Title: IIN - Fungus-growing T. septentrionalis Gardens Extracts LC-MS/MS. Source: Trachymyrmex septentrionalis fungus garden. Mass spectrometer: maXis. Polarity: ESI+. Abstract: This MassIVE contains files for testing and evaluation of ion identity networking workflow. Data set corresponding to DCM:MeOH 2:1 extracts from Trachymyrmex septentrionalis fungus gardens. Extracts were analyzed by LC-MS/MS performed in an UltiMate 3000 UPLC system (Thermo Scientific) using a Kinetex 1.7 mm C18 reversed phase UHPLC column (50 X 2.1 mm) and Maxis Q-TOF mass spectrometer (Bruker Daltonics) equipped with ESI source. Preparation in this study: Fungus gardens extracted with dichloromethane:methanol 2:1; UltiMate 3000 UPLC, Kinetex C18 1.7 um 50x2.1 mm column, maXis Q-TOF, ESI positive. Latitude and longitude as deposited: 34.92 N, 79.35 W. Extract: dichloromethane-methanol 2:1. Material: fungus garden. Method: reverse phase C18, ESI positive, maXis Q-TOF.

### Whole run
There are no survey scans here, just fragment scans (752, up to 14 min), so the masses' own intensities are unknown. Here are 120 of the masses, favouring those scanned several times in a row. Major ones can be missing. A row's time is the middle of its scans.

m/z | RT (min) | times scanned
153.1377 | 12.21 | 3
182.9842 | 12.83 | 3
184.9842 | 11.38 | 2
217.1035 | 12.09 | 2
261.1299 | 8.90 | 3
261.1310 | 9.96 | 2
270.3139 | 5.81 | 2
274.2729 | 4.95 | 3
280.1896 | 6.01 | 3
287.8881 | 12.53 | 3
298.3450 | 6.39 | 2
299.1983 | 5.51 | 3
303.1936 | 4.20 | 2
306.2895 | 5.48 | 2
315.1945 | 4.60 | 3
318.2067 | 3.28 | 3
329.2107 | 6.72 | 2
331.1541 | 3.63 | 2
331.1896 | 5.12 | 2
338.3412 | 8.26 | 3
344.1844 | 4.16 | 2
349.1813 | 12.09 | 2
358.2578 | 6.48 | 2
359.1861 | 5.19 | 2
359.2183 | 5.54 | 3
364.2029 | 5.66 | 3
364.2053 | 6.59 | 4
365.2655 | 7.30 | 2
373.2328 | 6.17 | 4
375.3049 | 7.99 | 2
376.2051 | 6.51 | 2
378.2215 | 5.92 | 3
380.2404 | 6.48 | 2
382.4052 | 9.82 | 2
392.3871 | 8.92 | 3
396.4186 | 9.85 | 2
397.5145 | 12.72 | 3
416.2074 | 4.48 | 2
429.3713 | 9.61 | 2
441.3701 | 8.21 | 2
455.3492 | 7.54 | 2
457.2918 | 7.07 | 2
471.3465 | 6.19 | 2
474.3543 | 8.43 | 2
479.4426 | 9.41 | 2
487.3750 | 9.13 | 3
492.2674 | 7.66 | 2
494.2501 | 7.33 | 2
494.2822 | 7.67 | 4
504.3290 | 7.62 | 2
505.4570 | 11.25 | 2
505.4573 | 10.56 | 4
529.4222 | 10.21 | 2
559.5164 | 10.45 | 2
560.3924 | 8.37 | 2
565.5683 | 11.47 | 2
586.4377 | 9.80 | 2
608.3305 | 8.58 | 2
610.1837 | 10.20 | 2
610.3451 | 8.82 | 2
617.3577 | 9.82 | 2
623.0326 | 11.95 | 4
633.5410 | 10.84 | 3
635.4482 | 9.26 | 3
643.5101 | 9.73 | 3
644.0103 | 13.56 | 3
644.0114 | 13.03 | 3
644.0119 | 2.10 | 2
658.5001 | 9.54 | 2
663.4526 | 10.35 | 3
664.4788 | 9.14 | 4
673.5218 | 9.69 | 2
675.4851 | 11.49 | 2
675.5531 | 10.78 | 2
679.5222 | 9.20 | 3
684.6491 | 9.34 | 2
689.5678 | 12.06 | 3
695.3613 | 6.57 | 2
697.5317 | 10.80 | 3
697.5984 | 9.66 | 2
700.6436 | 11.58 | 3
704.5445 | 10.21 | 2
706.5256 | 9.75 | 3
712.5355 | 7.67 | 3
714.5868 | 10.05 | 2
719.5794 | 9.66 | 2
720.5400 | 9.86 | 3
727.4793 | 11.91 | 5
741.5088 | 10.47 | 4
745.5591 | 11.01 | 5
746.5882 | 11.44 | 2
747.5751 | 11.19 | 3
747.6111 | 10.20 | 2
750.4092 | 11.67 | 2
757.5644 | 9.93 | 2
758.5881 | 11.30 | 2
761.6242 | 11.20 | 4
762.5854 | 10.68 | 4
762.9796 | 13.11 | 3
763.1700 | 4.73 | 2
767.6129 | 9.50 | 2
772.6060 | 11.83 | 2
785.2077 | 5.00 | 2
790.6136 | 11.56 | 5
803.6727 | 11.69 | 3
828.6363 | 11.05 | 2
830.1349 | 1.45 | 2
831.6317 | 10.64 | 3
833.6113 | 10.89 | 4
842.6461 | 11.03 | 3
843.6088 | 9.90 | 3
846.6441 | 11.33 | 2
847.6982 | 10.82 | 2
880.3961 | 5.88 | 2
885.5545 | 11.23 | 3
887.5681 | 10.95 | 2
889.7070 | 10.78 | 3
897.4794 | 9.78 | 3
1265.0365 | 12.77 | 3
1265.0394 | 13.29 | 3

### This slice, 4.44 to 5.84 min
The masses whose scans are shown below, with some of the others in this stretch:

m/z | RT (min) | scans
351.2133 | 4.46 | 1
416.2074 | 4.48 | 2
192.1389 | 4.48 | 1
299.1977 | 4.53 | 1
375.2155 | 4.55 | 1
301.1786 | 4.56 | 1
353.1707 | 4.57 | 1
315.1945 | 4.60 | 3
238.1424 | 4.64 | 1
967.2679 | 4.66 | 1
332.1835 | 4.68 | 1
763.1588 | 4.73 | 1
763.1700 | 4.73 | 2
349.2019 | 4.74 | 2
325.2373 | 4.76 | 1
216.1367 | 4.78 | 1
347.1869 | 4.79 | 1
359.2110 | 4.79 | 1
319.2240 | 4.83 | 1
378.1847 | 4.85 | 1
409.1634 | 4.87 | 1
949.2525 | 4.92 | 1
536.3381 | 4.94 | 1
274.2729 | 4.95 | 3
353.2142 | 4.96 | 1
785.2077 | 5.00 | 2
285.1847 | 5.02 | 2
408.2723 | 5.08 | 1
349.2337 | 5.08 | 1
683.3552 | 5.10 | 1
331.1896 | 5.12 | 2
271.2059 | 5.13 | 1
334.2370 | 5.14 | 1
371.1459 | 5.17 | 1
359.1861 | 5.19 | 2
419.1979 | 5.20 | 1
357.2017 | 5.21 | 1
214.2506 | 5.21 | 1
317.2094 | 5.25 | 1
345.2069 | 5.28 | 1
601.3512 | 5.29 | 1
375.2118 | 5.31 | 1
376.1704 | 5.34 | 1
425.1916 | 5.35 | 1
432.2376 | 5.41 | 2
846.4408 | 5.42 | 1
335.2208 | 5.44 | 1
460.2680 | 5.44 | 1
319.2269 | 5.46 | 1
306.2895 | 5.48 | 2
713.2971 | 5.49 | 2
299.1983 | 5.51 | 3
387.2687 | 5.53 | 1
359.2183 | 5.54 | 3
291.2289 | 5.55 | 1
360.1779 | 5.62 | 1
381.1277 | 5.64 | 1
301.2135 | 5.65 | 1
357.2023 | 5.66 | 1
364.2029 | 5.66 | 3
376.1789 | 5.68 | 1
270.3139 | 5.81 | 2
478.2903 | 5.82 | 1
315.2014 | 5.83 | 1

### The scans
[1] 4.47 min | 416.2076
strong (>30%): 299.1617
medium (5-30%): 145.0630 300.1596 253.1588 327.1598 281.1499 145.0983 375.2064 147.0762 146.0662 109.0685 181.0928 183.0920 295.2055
Tentative composition C23H30NO6+. Confidence 0.57.
Assigned peaks: 253.1588 C18H21O+; 295.2055 C21H27O+; 299.1617 C19H23O3+; 300.1596 C18H22NO3+; 327.1598 C20H23O4+

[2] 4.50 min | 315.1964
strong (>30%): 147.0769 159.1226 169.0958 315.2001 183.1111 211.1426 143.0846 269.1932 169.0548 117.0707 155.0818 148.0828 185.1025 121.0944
By mass alone: 159.1226 C6H15N4O+, 117.0707 C9H9+.

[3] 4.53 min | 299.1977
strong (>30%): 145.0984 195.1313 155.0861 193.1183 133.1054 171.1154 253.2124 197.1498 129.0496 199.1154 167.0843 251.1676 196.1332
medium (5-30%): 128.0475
Tentative composition C18H28NaO2+. Some main peaks are unassigned, so the spectrum may be mixed.

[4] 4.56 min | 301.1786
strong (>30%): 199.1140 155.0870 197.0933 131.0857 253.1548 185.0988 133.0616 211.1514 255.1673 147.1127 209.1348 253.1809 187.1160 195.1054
By mass alone: 131.0857 C10H11+.

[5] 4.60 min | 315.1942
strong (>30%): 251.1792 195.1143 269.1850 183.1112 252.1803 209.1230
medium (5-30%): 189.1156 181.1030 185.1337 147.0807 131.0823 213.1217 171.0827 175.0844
Ion C20H27O3+, likely [M+H]+ of C20H26O3; structure open. Some main peaks are unassigned, so the spectrum may be mixed.

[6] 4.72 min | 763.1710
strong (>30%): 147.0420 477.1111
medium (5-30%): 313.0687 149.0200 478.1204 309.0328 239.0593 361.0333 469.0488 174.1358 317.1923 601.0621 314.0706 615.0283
Tentative composition C32H36NaO20+. Confidence 0.54.
Assigned peaks: 147.0420 C7H8NaO2+; 149.0200 C6H6NaO3+; 469.0488 C15H17O17+

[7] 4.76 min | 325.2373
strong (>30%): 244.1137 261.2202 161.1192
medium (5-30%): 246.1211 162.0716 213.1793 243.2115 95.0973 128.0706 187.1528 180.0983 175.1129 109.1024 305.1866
Tentative composition C19H33O4+. Some main peaks are unassigned, so the spectrum may be mixed.

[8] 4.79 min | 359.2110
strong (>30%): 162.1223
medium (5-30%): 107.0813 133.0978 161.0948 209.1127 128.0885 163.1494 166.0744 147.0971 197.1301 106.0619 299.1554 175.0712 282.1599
By mass alone: 163.1494 C12H19+, 162.1223 C6H16N3O2+.

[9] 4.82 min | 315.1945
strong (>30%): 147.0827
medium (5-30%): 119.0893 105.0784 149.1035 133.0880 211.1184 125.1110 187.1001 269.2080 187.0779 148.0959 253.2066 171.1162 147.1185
Tentative composition C20H27O3+. Some main peaks are unassigned, so the spectrum may be mixed.

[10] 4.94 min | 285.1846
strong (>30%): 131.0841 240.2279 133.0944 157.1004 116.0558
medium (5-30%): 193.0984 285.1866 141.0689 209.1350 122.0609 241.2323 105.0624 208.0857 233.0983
Ion formula C19H25O2+; adduct and structure open. Some main peaks are unassigned, so the spectrum may be mixed.

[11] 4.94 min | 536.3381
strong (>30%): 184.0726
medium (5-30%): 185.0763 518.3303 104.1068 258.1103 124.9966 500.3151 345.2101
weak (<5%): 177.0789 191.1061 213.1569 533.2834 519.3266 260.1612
Losses from the precursor: H2O to 518.3303. By mass alone: 104.1068 C5H14NO+.

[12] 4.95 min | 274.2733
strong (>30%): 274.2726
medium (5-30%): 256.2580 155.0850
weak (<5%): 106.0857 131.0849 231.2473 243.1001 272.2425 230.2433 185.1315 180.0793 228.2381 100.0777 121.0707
Tentative composition C16H36NO2+.

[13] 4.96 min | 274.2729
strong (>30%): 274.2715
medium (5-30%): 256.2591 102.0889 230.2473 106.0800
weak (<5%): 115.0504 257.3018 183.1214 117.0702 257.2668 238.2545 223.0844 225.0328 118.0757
Tentative composition C16H36NO2+.

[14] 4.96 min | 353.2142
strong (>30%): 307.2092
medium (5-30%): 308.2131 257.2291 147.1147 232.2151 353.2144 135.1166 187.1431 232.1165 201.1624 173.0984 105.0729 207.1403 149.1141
Tentative composition C20H33O3S+.

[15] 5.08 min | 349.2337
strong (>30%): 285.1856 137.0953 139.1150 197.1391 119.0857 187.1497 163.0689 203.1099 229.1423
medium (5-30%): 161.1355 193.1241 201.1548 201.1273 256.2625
By mass alone: 119.0857 C9H11+.

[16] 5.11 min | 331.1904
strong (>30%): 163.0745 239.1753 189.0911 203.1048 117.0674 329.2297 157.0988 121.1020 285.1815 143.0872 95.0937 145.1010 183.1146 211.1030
Ion C20H27O4+, likely [M+H]+ of C20H26O4; structure open. Some main peaks are unassigned, so the spectrum may be mixed.

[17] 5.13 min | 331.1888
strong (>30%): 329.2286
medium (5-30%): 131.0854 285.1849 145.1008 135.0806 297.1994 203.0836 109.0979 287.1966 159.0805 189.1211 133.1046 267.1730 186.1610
Tentative composition C20H27O4+. Some main peaks are unassigned, so the spectrum may be mixed.

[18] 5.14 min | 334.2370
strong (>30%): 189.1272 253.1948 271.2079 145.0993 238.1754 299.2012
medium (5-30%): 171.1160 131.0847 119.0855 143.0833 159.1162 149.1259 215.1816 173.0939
Ion C20H32NO3+, likely [M+NH4]+ of C20H28O3; structure open.

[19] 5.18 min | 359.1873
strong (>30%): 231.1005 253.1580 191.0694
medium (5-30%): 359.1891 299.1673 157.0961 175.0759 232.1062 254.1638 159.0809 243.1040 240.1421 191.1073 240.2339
Tentative composition C21H27O5+. Confidence 0.53.
Assigned peaks: 159.0809 C11H11O+; 175.0759 C11H11O2+; 191.0694 C11H11O3+; 191.1073 C12H15O2+; 231.1005 C14H15O3+; 253.1580 C18H21O+; 359.1891 C21H27O5+ precursor

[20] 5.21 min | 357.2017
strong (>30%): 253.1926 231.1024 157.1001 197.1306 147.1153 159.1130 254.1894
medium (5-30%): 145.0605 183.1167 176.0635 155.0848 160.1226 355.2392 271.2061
Unassigned.

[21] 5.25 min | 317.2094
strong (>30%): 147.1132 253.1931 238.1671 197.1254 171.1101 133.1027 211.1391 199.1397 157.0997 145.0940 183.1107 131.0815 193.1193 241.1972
Tentative composition C20H29O3+. Some main peaks are unassigned, so the spectrum may be mixed.

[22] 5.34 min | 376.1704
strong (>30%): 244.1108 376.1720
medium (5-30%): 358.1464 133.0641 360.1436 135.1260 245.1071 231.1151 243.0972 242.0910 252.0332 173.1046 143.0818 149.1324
By mass alone: 149.1324 C11H17+.

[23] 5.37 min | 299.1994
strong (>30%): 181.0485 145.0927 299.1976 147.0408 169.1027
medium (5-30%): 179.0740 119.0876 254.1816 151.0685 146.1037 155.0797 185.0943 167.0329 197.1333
Tentative composition C20H27O2+. May be an in-source fragment. Some main peaks are unassigned, so the spectrum may be mixed.

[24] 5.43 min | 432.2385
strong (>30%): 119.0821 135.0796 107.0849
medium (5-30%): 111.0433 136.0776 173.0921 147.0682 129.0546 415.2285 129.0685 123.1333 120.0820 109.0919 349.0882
Ion formula C24H34NO6+; adduct and structure open. Confidence 0.97.
Assigned peaks: 107.0849 C8H11+; 111.0433 C6H7O2+; 120.0820 C8H10N+; 129.0546 C6H9O3+; 129.0685 C10H9+; 135.0796 C9H11O+

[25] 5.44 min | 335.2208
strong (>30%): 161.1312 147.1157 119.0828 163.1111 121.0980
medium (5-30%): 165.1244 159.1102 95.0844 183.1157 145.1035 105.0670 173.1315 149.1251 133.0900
Ion C20H31O4+, likely [M+H]+ of C20H30O4; structure open. Some main peaks are unassigned, so the spectrum may be mixed.

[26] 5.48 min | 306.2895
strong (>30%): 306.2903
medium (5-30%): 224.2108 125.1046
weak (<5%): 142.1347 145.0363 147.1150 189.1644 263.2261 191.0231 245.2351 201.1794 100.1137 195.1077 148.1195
Tentatively 1,2,3-tricyclohexylguanidine, C1CCC(N=C(NC2CCCCC2)NC2CCCCC2)CC1 (C19H35N3, [M+H]+).

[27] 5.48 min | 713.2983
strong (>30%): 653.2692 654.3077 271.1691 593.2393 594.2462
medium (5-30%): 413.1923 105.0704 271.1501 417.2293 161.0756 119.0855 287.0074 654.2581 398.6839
By mass alone: 119.0855 C9H11+, 105.0704 C8H9+.

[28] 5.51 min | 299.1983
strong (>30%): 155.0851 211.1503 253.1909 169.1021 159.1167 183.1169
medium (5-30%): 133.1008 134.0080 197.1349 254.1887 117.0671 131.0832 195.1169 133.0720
Tentative composition C20H27O2+.

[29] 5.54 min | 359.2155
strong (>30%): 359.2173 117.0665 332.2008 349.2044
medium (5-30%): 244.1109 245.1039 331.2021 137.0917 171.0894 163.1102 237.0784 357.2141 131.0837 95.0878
Unassigned.

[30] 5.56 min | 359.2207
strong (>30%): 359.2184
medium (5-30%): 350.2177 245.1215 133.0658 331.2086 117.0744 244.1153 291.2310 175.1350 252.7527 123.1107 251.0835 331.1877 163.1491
Tentative composition C22H31O4+. Some main peaks are unassigned, so the spectrum may be mixed.

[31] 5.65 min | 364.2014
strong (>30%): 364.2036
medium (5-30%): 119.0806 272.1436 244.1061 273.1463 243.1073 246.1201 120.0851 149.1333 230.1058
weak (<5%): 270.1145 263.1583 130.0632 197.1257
By mass alone: 149.1333 C11H17+, 119.0806 C4H11N2O2+.

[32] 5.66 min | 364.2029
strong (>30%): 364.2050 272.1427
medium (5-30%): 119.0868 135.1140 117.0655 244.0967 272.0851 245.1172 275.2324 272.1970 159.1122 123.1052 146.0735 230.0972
Tentative composition C27H26N+. A better scan would help confirm this.

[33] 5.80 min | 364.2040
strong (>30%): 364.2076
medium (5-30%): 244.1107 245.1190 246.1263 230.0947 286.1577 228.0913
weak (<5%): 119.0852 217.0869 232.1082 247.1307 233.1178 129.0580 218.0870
Ion C27H26N+, likely [M+H]+ of C27H25N; structure open. Confidence 0.81.
Assigned peaks: 119.0852 C9H11+; 230.0947 C17H12N+; 244.1107 C18H14N+; 246.1263 C18H16N+; 286.1577 C21H20N+; 364.2076 C27H26N+ precursor

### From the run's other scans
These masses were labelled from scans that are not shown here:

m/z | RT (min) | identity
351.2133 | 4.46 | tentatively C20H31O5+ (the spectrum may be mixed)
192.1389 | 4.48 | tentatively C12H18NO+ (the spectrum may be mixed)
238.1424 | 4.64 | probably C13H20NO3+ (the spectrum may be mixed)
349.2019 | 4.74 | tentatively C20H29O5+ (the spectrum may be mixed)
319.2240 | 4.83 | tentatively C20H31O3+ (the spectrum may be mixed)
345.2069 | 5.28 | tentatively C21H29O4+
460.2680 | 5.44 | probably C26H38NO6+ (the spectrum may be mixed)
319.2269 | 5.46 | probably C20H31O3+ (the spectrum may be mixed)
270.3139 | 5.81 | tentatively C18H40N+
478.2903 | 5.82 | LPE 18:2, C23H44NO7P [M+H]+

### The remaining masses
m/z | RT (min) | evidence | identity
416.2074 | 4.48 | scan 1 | tentatively C23H30NO6+
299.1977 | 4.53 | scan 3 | tentatively C18H28NaO2+ (the spectrum may be mixed)
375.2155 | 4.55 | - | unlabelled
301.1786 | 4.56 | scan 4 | unlabelled
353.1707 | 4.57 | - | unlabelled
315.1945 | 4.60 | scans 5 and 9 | probably C20H26O3 [M+H]+ (the spectrum may be mixed)
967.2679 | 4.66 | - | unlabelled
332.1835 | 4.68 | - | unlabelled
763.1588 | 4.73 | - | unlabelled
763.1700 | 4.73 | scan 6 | tentatively C32H36NaO20+
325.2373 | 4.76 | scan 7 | tentatively C19H33O4+ (the spectrum may be mixed)
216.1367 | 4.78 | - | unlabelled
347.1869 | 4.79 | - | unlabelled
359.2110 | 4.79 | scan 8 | unlabelled
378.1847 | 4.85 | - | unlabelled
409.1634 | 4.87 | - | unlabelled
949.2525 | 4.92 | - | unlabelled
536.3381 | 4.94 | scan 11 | unlabelled
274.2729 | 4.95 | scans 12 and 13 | tentatively C16H36NO2+
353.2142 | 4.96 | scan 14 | tentatively C20H33O3S+
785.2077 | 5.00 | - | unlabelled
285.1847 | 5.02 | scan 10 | probably C19H25O2+ (the spectrum may be mixed)
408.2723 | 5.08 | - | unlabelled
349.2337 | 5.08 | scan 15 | unlabelled
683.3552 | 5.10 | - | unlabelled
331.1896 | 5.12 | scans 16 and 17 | probably C20H26O4 [M+H]+ (the spectrum may be mixed)
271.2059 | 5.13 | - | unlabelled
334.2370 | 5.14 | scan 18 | probably C20H28O3 [M+NH4]+
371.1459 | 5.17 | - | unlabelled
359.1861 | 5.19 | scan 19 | tentatively C21H27O5+
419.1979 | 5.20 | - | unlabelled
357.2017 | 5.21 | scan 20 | unlabelled
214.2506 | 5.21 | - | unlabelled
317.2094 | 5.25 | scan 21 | tentatively C20H29O3+ (the spectrum may be mixed)
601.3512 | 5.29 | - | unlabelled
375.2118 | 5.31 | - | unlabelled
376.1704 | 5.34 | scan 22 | unlabelled
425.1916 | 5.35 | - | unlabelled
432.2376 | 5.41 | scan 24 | C24H34NO6+
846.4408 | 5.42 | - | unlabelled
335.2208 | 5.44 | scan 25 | probably C20H30O4 [M+H]+ (the spectrum may be mixed)
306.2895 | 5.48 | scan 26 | tentatively 1,2,3-tricyclohexylguanidine, C19H35N3 [M+H]+, usually a lab contaminant
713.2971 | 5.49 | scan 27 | unlabelled
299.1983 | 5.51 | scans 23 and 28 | tentatively C20H27O2+ (the spectrum may be mixed)
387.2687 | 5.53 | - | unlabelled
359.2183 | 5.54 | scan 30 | tentatively C22H31O4+ (the spectrum may be mixed)
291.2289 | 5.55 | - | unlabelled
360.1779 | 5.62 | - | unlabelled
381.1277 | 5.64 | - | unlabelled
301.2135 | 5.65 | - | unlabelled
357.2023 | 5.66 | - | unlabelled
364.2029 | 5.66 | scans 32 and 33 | probably C27H25N [M+H]+
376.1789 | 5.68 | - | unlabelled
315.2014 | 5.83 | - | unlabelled